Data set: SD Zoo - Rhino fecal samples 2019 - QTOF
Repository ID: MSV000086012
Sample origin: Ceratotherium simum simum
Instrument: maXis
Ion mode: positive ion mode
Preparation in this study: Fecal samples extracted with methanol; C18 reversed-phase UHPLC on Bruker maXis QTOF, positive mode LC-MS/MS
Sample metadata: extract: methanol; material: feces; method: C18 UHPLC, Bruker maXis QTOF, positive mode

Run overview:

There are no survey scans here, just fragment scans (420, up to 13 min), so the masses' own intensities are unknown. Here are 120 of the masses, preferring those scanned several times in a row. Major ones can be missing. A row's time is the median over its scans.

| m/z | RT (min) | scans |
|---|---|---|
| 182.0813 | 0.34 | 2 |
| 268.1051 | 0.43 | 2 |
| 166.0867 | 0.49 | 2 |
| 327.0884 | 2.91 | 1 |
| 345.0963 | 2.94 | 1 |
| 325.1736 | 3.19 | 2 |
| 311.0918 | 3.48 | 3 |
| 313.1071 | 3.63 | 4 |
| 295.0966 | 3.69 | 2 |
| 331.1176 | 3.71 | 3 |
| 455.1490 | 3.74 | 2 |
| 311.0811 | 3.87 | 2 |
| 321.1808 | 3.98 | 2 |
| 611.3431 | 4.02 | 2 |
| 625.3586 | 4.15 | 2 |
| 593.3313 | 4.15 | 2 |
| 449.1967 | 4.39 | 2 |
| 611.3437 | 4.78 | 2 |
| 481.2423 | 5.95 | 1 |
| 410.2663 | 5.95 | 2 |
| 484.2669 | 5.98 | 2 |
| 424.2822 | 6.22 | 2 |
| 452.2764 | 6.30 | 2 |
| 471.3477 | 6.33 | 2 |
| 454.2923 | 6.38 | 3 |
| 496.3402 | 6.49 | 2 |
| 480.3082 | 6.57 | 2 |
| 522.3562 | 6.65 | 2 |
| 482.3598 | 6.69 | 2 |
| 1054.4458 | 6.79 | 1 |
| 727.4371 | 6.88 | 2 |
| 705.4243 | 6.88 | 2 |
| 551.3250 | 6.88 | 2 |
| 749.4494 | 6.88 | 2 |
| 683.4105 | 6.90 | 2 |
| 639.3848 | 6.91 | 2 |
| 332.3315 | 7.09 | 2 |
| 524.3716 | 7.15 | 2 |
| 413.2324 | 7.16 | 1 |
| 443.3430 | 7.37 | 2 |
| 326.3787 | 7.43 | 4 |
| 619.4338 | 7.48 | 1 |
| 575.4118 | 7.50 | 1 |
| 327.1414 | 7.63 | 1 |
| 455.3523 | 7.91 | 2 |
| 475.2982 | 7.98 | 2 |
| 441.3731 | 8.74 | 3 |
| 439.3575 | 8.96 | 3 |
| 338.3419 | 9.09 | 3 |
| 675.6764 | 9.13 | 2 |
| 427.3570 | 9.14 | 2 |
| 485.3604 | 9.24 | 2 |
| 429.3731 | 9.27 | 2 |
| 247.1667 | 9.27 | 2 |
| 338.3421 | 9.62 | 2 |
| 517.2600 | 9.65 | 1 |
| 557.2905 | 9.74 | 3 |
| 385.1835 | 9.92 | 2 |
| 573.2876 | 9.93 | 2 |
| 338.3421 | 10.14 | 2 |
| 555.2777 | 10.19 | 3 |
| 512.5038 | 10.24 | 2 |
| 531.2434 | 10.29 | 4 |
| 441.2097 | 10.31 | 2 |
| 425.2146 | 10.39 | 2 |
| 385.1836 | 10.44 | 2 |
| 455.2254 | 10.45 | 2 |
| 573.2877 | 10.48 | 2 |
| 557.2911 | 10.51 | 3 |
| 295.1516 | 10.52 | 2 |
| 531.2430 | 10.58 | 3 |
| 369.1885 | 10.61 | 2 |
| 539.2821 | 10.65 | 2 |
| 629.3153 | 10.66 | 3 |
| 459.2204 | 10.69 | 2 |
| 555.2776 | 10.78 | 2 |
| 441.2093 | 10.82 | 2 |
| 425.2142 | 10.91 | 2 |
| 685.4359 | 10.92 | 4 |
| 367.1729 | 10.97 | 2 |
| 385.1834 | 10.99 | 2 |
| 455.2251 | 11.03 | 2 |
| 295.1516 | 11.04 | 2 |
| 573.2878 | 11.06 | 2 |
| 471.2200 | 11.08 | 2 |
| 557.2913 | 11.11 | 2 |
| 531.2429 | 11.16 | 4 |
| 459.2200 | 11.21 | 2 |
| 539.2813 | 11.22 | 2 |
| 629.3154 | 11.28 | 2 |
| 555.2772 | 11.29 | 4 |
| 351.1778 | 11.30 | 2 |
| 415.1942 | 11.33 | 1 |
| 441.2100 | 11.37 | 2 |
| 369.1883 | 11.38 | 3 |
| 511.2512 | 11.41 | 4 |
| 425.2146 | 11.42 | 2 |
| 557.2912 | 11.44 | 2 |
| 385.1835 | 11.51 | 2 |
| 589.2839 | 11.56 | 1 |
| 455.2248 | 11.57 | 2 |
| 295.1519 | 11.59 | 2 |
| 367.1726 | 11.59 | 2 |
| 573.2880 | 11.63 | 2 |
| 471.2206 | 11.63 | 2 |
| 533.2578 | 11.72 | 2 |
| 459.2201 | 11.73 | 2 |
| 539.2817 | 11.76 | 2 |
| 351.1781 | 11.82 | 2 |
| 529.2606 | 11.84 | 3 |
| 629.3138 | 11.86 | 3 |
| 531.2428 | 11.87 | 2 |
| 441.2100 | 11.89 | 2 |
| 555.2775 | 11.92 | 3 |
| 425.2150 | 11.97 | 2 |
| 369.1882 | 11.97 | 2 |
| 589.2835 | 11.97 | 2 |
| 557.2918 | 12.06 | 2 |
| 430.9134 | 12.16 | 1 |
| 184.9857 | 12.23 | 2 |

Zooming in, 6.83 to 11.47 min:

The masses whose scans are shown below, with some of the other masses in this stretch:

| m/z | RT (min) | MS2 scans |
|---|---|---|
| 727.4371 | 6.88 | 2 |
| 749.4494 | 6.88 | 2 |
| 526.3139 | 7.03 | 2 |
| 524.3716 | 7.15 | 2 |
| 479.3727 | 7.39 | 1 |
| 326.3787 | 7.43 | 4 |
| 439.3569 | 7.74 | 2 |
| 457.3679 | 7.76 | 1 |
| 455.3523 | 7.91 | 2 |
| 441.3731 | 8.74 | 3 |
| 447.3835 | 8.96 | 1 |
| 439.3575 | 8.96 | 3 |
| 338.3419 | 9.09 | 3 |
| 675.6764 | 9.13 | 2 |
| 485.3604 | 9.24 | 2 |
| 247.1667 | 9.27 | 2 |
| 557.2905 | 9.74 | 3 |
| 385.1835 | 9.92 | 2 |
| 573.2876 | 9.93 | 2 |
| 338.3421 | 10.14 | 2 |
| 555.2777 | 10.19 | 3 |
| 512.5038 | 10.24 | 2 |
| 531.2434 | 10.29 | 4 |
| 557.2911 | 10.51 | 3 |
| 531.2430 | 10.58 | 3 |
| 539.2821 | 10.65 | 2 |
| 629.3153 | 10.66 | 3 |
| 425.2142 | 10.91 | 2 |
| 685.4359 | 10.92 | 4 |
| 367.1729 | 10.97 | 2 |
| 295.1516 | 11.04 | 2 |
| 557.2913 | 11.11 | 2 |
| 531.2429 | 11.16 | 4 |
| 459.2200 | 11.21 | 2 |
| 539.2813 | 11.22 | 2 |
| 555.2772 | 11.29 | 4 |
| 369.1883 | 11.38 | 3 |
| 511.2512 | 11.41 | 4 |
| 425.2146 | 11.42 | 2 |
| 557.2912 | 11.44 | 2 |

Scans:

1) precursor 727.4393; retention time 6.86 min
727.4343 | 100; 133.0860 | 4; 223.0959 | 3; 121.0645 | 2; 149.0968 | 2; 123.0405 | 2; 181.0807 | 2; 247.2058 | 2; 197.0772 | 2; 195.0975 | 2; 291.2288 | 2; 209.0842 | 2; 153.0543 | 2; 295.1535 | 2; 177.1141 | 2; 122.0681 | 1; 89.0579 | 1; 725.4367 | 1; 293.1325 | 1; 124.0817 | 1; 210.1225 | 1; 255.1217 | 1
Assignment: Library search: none. No formula scored well. By mass alone: 149.0968 C10H13O+, 133.0860 C6H13O3+. Often a marker: 133.0860 (polyethylene glycol unit); isomers are possible.

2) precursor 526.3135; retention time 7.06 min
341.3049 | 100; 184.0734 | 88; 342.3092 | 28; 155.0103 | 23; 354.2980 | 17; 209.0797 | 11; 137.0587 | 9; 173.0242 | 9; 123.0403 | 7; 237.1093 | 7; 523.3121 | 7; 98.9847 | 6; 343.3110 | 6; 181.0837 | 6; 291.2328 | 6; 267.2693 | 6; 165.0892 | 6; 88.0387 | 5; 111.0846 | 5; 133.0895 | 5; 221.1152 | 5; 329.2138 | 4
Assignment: Ion formula C24H49NO9P+; adduct and structure open.

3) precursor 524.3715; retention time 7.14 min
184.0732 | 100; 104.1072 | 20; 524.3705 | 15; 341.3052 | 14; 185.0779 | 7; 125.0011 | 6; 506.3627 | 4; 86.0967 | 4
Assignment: lysophosphatidylcholine; LPC 18:0; C26H54NO7P; [M+H]+.
Annotated peaks:
524.3705 = precursor
506.3627 = C26H53NO6P+ loss of H2O
341.3052 = C21H41O3+
184.0732 = C5H15NO4P+
125.0011 = C2H6O4P+
104.1072 = C5H14NO+
86.0967 = C5H12N+

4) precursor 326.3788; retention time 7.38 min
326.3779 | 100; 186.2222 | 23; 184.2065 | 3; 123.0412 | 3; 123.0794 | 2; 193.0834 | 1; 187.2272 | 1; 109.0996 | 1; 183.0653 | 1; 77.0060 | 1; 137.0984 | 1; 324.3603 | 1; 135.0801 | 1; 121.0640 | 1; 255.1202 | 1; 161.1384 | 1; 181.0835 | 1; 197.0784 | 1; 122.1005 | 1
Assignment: Likely Didecyl-dimethylammonium, CCCCCCCCCC[N+](C)(C)CCCCCCCCCC or a close isomer (C22H48N, [M]+). (p = 0.88). Class: Organonitrogen compounds. This scan alone may not settle the call.
Candidates for C22H48N [M]+, with the chance of each:
39% Didecyl-dimethylammonium, CCCCCCCCCC[N+](C)(C)CCCCCCCCCC
61% something else
Annotated peaks:
326.3779 = precursor
186.2222 = C12H28N+
184.2065 = C12H26N+

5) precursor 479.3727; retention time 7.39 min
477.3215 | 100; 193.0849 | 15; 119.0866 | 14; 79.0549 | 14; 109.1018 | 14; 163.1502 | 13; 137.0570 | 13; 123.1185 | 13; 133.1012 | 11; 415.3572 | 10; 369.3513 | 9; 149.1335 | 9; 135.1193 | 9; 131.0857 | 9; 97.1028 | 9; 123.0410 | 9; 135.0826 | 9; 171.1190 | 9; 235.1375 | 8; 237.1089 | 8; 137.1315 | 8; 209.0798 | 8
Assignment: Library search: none. No formula scored well. By mass alone: 133.1012 C10H13+, 131.0857 C10H11+, 109.1018 C8H13+, 79.0549 C6H7+.

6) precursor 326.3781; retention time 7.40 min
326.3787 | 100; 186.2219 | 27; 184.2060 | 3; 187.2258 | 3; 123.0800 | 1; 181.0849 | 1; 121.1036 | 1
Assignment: Likely Didecyl-dimethylammonium, CCCCCCCCCC[N+](C)(C)CCCCCCCCCC or a close isomer (C22H48N, [M]+). (p = 0.88). Class: Organonitrogen compounds. This scan alone may not settle the call.
Candidates for C22H48N [M]+, with the chance of each:
39% Didecyl-dimethylammonium, CCCCCCCCCC[N+](C)(C)CCCCCCCCCC
61% something else
Annotated peaks:
326.3787 = precursor
186.2219 = C12H28N+
184.2060 = C12H26N+

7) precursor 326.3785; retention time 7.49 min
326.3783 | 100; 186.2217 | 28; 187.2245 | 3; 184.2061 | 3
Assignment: [M]+ of C22H48N: Didecyl-dimethylammonium, CCCCCCCCCC[N+](C)(C)CCCCCCCCCC, or an isomer much like it. (p = 0.96). Class: Organonitrogen compounds.
Annotated peaks:
326.3783 = precursor
186.2217 = C12H28N+
184.2061 = C12H26N+

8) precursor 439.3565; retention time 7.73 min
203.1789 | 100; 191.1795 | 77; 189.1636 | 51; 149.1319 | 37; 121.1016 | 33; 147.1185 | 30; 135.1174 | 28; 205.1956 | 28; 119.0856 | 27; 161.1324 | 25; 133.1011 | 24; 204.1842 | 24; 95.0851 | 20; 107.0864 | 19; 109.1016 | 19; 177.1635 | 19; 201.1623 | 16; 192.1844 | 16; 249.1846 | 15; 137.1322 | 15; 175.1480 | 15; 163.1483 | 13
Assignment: Ion formula C30H47O2+; adduct and structure open. (p = 1.00). Class: Prenol lipids.
Annotated peaks:
205.1956 = C15H25+
191.1795 = C14H23+
189.1636 = C14H21+
177.1635 = C13H21+
175.1480 = C13H19+
163.1483 = C12H19+
161.1324 = C12H17+
137.1322 = C10H17+
135.1174 = C10H15+
133.1011 = C10H13+
121.1016 = C9H13+
119.0856 = C9H11+
109.1016 = C8H13+
107.0864 = C8H11+
95.0851 = C7H11+

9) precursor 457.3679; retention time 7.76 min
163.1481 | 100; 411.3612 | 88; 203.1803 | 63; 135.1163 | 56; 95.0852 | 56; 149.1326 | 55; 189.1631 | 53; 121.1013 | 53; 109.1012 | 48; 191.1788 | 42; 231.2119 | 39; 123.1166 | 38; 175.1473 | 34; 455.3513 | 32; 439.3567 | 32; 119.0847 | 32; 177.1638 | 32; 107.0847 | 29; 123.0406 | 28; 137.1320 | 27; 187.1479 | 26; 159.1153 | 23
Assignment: Ion C30H49O3+, likely [M+H]+ of C30H48O3; structure open. (p = 0.94). Class: Prenol lipids.
Annotated peaks:
231.2119 = C17H27+
203.1803 = C15H23+
187.1479 = C14H19+
177.1638 = C13H21+
163.1481 = C12H19+
149.1326 = C11H17+
137.1320 = C10H17+
135.1163 = C10H15+
123.1166 = C9H15+
121.1013 = C9H13+
109.1012 = C8H13+
95.0852 = C7H11+

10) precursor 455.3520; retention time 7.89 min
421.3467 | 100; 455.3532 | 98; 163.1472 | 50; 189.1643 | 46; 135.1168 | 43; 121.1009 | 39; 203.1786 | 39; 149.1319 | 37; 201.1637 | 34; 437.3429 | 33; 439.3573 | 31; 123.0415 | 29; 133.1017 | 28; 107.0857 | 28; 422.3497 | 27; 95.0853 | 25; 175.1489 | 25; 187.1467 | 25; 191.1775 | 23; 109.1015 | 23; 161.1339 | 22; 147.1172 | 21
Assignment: Ion formula C30H47O3+; adduct and structure open. (p = 1.00).
Annotated peaks:
455.3532 = precursor
437.3429 = C30H45O2+ loss of H2O
201.1637 = C15H21+
189.1643 = C14H21+
175.1489 = C13H19+
161.1339 = C12H17+
149.1319 = C11H17+
147.1172 = C11H15+
135.1168 = C10H15+
133.1017 = C10H13+
121.1009 = C9H13+
109.1015 = C8H13+
107.0857 = C8H11+
95.0853 = C7H11+

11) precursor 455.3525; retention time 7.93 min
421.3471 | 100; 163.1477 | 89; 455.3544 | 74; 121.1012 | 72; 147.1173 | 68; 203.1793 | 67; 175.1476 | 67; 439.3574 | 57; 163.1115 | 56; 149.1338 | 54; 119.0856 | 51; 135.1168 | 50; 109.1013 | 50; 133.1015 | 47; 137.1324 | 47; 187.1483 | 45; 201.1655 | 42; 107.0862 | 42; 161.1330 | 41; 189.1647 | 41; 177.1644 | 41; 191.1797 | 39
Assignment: Ion formula C30H47O3+; adduct and structure open. (p = 1.00). Class: Prenol lipids.
Candidates for C30H46O3 [M+H]+, with the chance of each:
10% Betulonic acid, C=C(C)C1CCC2(C(=O)O)CCC3(C)C(CCC4C5(C)CCC(=O)C(C)(C)C5CCC43C)C12
4% 3-Hydroxy-11-ursen-28,13-olide, CC1CCC23CCC4(C)C5(C)CCC6C(C)(C)C(O)CCC6(C)C5C=CC4(OC2=O)C3C1C
86% something else
Annotated peaks:
455.3544 = precursor
203.1793 = C15H23+
191.1797 = C14H23+
189.1647 = C14H21+
187.1483 = C14H19+
177.1644 = C13H21+
163.1477 = C12H19+
163.1115 = C11H15O+
161.1330 = C12H17+
149.1338 = C11H17+
147.1173 = C11H15+
137.1324 = C10H17+
135.1168 = C10H15+
133.1015 = C10H13+
121.1012 = C9H13+
119.0856 = C9H11+
109.1013 = C8H13+
107.0862 = C8H11+

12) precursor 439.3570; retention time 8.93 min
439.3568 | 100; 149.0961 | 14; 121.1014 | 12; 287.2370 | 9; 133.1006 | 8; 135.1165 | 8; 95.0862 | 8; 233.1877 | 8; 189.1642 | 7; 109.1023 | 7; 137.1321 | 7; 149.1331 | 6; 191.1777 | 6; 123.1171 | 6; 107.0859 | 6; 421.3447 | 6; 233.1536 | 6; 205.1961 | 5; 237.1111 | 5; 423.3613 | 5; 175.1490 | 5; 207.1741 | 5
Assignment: Ion C30H47O2+, likely [M+H]+ of C30H46O2; structure open. (p = 0.93). Class: Prenol lipids.
Annotated peaks:
439.3568 = precursor
287.2370 = C20H31O+
233.1536 = C15H21O2+
207.1741 = C14H23O+
205.1961 = C15H25+
189.1642 = C14H21+
175.1490 = C13H19+
149.1331 = C11H17+
149.0961 = C10H13O+
137.1321 = C10H17+
135.1165 = C10H15+
123.1171 = C9H15+
121.1014 = C9H13+
109.1023 = C8H13+
107.0859 = C8H11+
95.0862 = C7H11+

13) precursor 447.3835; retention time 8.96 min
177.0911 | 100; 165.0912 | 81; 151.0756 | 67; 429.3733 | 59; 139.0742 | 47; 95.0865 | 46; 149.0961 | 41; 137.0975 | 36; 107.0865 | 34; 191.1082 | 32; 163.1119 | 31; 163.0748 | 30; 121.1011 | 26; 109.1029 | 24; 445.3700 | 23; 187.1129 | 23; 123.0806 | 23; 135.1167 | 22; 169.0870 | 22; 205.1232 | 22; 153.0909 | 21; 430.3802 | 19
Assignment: Ion formula C29H51O3+; adduct and structure open. (p = 1.00).
Annotated peaks:
429.3733 = C29H49O2+ loss of H2O
205.1232 = C13H17O2+
191.1082 = C12H15O2+
187.1129 = C13H15O+
177.0911 = C11H13O2+
169.0870 = C9H13O3+
165.0912 = C10H13O2+
163.1119 = C11H15O+
163.0748 = C10H11O2+
153.0909 = C9H13O2+
151.0756 = C9H11O2+
149.0961 = C10H13O+
137.0975 = C9H13O+
135.1167 = C10H15+
123.0806 = C8H11O+
121.1011 = C9H13+
107.0865 = C8H11+
95.0865 = C7H11+

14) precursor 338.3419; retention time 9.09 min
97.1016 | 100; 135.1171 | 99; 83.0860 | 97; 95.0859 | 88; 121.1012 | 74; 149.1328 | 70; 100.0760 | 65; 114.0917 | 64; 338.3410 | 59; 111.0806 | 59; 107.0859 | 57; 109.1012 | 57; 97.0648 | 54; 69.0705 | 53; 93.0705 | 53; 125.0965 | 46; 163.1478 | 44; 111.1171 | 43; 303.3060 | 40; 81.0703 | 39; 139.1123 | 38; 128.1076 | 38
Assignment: Ion formula C22H44NO+; adduct and structure open. (p = 1.00). Class: Fatty Acyls.
Annotated peaks:
338.3410 = precursor
303.3060 = C22H39+ loss of H2O + NH3
163.1478 = C12H19+
149.1328 = C11H17+
139.1123 = C9H15O+
135.1171 = C10H15+
128.1076 = C7H14NO+
125.0965 = C8H13O+
121.1012 = C9H13+
114.0917 = C6H12NO+
111.1171 = C8H15+
111.0806 = C7H11O+
109.1012 = C8H13+
107.0859 = C8H11+
100.0760 = C5H10NO+
97.1016 = C7H13+
97.0648 = C6H9O+
95.0859 = C7H11+
93.0705 = C7H9+
83.0860 = C6H11+
81.0703 = C6H9+
69.0705 = C5H9+

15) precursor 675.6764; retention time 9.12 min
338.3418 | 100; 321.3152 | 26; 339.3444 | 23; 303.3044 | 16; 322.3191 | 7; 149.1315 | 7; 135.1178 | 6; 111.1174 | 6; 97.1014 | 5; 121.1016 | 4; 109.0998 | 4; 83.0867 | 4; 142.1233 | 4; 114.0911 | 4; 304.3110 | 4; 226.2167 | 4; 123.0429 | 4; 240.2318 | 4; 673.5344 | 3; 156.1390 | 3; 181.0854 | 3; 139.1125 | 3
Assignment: Ion formula C44H87N2O2+; adduct and structure open. (p = 0.99). Class: Fatty Acyls.
Annotated peaks:
338.3418 = C22H44NO+
321.3152 = C22H41O+
142.1233 = C8H16NO+
135.1178 = C10H15+
121.1016 = C9H13+
111.1174 = C8H15+
97.1014 = C7H13+
83.0867 = C6H11+

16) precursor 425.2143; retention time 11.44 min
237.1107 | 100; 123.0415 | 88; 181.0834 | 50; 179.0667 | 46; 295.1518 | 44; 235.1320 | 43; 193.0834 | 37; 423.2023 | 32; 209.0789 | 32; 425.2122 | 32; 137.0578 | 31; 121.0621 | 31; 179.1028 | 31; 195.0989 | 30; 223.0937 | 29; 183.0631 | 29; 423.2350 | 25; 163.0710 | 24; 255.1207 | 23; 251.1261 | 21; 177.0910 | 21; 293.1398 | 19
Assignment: Ion C20H34NaO8+, likely [M+Na]+ of C20H34O8; structure open. (p = 0.90).
Annotated peaks:
425.2122 = precursor
251.1261 = C12H20NaO4+
235.1320 = C12H20NaO3+
183.0631 = C7H12NaO4+
177.0910 = C11H13O2+
121.0621 = C6H10NaO+

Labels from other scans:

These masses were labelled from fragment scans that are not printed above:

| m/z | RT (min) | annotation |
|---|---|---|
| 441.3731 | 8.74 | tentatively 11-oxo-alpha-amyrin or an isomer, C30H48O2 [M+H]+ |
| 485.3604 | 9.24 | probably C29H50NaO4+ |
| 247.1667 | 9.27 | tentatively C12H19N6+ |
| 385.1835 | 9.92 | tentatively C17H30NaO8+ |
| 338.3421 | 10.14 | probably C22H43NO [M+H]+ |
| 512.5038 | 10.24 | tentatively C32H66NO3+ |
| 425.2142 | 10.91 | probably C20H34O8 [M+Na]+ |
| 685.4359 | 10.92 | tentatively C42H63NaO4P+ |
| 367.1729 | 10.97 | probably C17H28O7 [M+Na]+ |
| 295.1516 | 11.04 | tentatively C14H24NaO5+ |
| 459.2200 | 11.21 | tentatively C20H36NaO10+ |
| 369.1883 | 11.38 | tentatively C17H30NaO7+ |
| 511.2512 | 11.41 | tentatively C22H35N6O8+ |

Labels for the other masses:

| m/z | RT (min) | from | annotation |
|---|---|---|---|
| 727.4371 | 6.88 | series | probably an ethoxylated polymer, in a series 44.026 Da apart in neutral mass |
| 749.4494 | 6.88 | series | probably an ethoxylated polymer, in a series 44.026 Da apart in neutral mass |
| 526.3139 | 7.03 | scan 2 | probably C24H49NO9P+ |
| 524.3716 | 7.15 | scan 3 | LPC 18:0, C26H54NO7P [M+H]+ |
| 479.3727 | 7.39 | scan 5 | unknown |
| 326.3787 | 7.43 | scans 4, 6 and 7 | likely Didecyl-dimethylammonium or an isomer, C22H48N [M]+, usually a lab contaminant |
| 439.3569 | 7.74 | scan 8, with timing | probably [M+H-H2O]+ of the molecule that gives 457.3679 (C30H48O3) |
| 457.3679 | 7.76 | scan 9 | probably C30H48O3 [M+H]+ |
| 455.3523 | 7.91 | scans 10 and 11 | C30H47O3+ |
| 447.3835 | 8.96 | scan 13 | C29H51O3+ |
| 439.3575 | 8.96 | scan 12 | probably C30H46O2 [M+H]+ |
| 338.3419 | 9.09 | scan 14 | C22H44NO+ |
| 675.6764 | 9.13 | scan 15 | C44H87N2O2+ |
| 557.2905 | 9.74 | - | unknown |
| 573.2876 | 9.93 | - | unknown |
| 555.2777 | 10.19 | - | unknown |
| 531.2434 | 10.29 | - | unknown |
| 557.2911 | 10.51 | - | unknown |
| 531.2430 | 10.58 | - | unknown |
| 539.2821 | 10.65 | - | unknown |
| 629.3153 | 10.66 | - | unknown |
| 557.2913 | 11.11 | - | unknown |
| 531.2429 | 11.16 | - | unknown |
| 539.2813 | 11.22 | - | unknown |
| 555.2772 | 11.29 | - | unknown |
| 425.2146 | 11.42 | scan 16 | probably C20H34O8 [M+Na]+ |
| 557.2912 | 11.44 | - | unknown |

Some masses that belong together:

- At 7.76 min, 2 masses probably come from one molecule, C30H48O3: 457.3679 [M+H]+ and 439.3569 [M+H-H2O]+.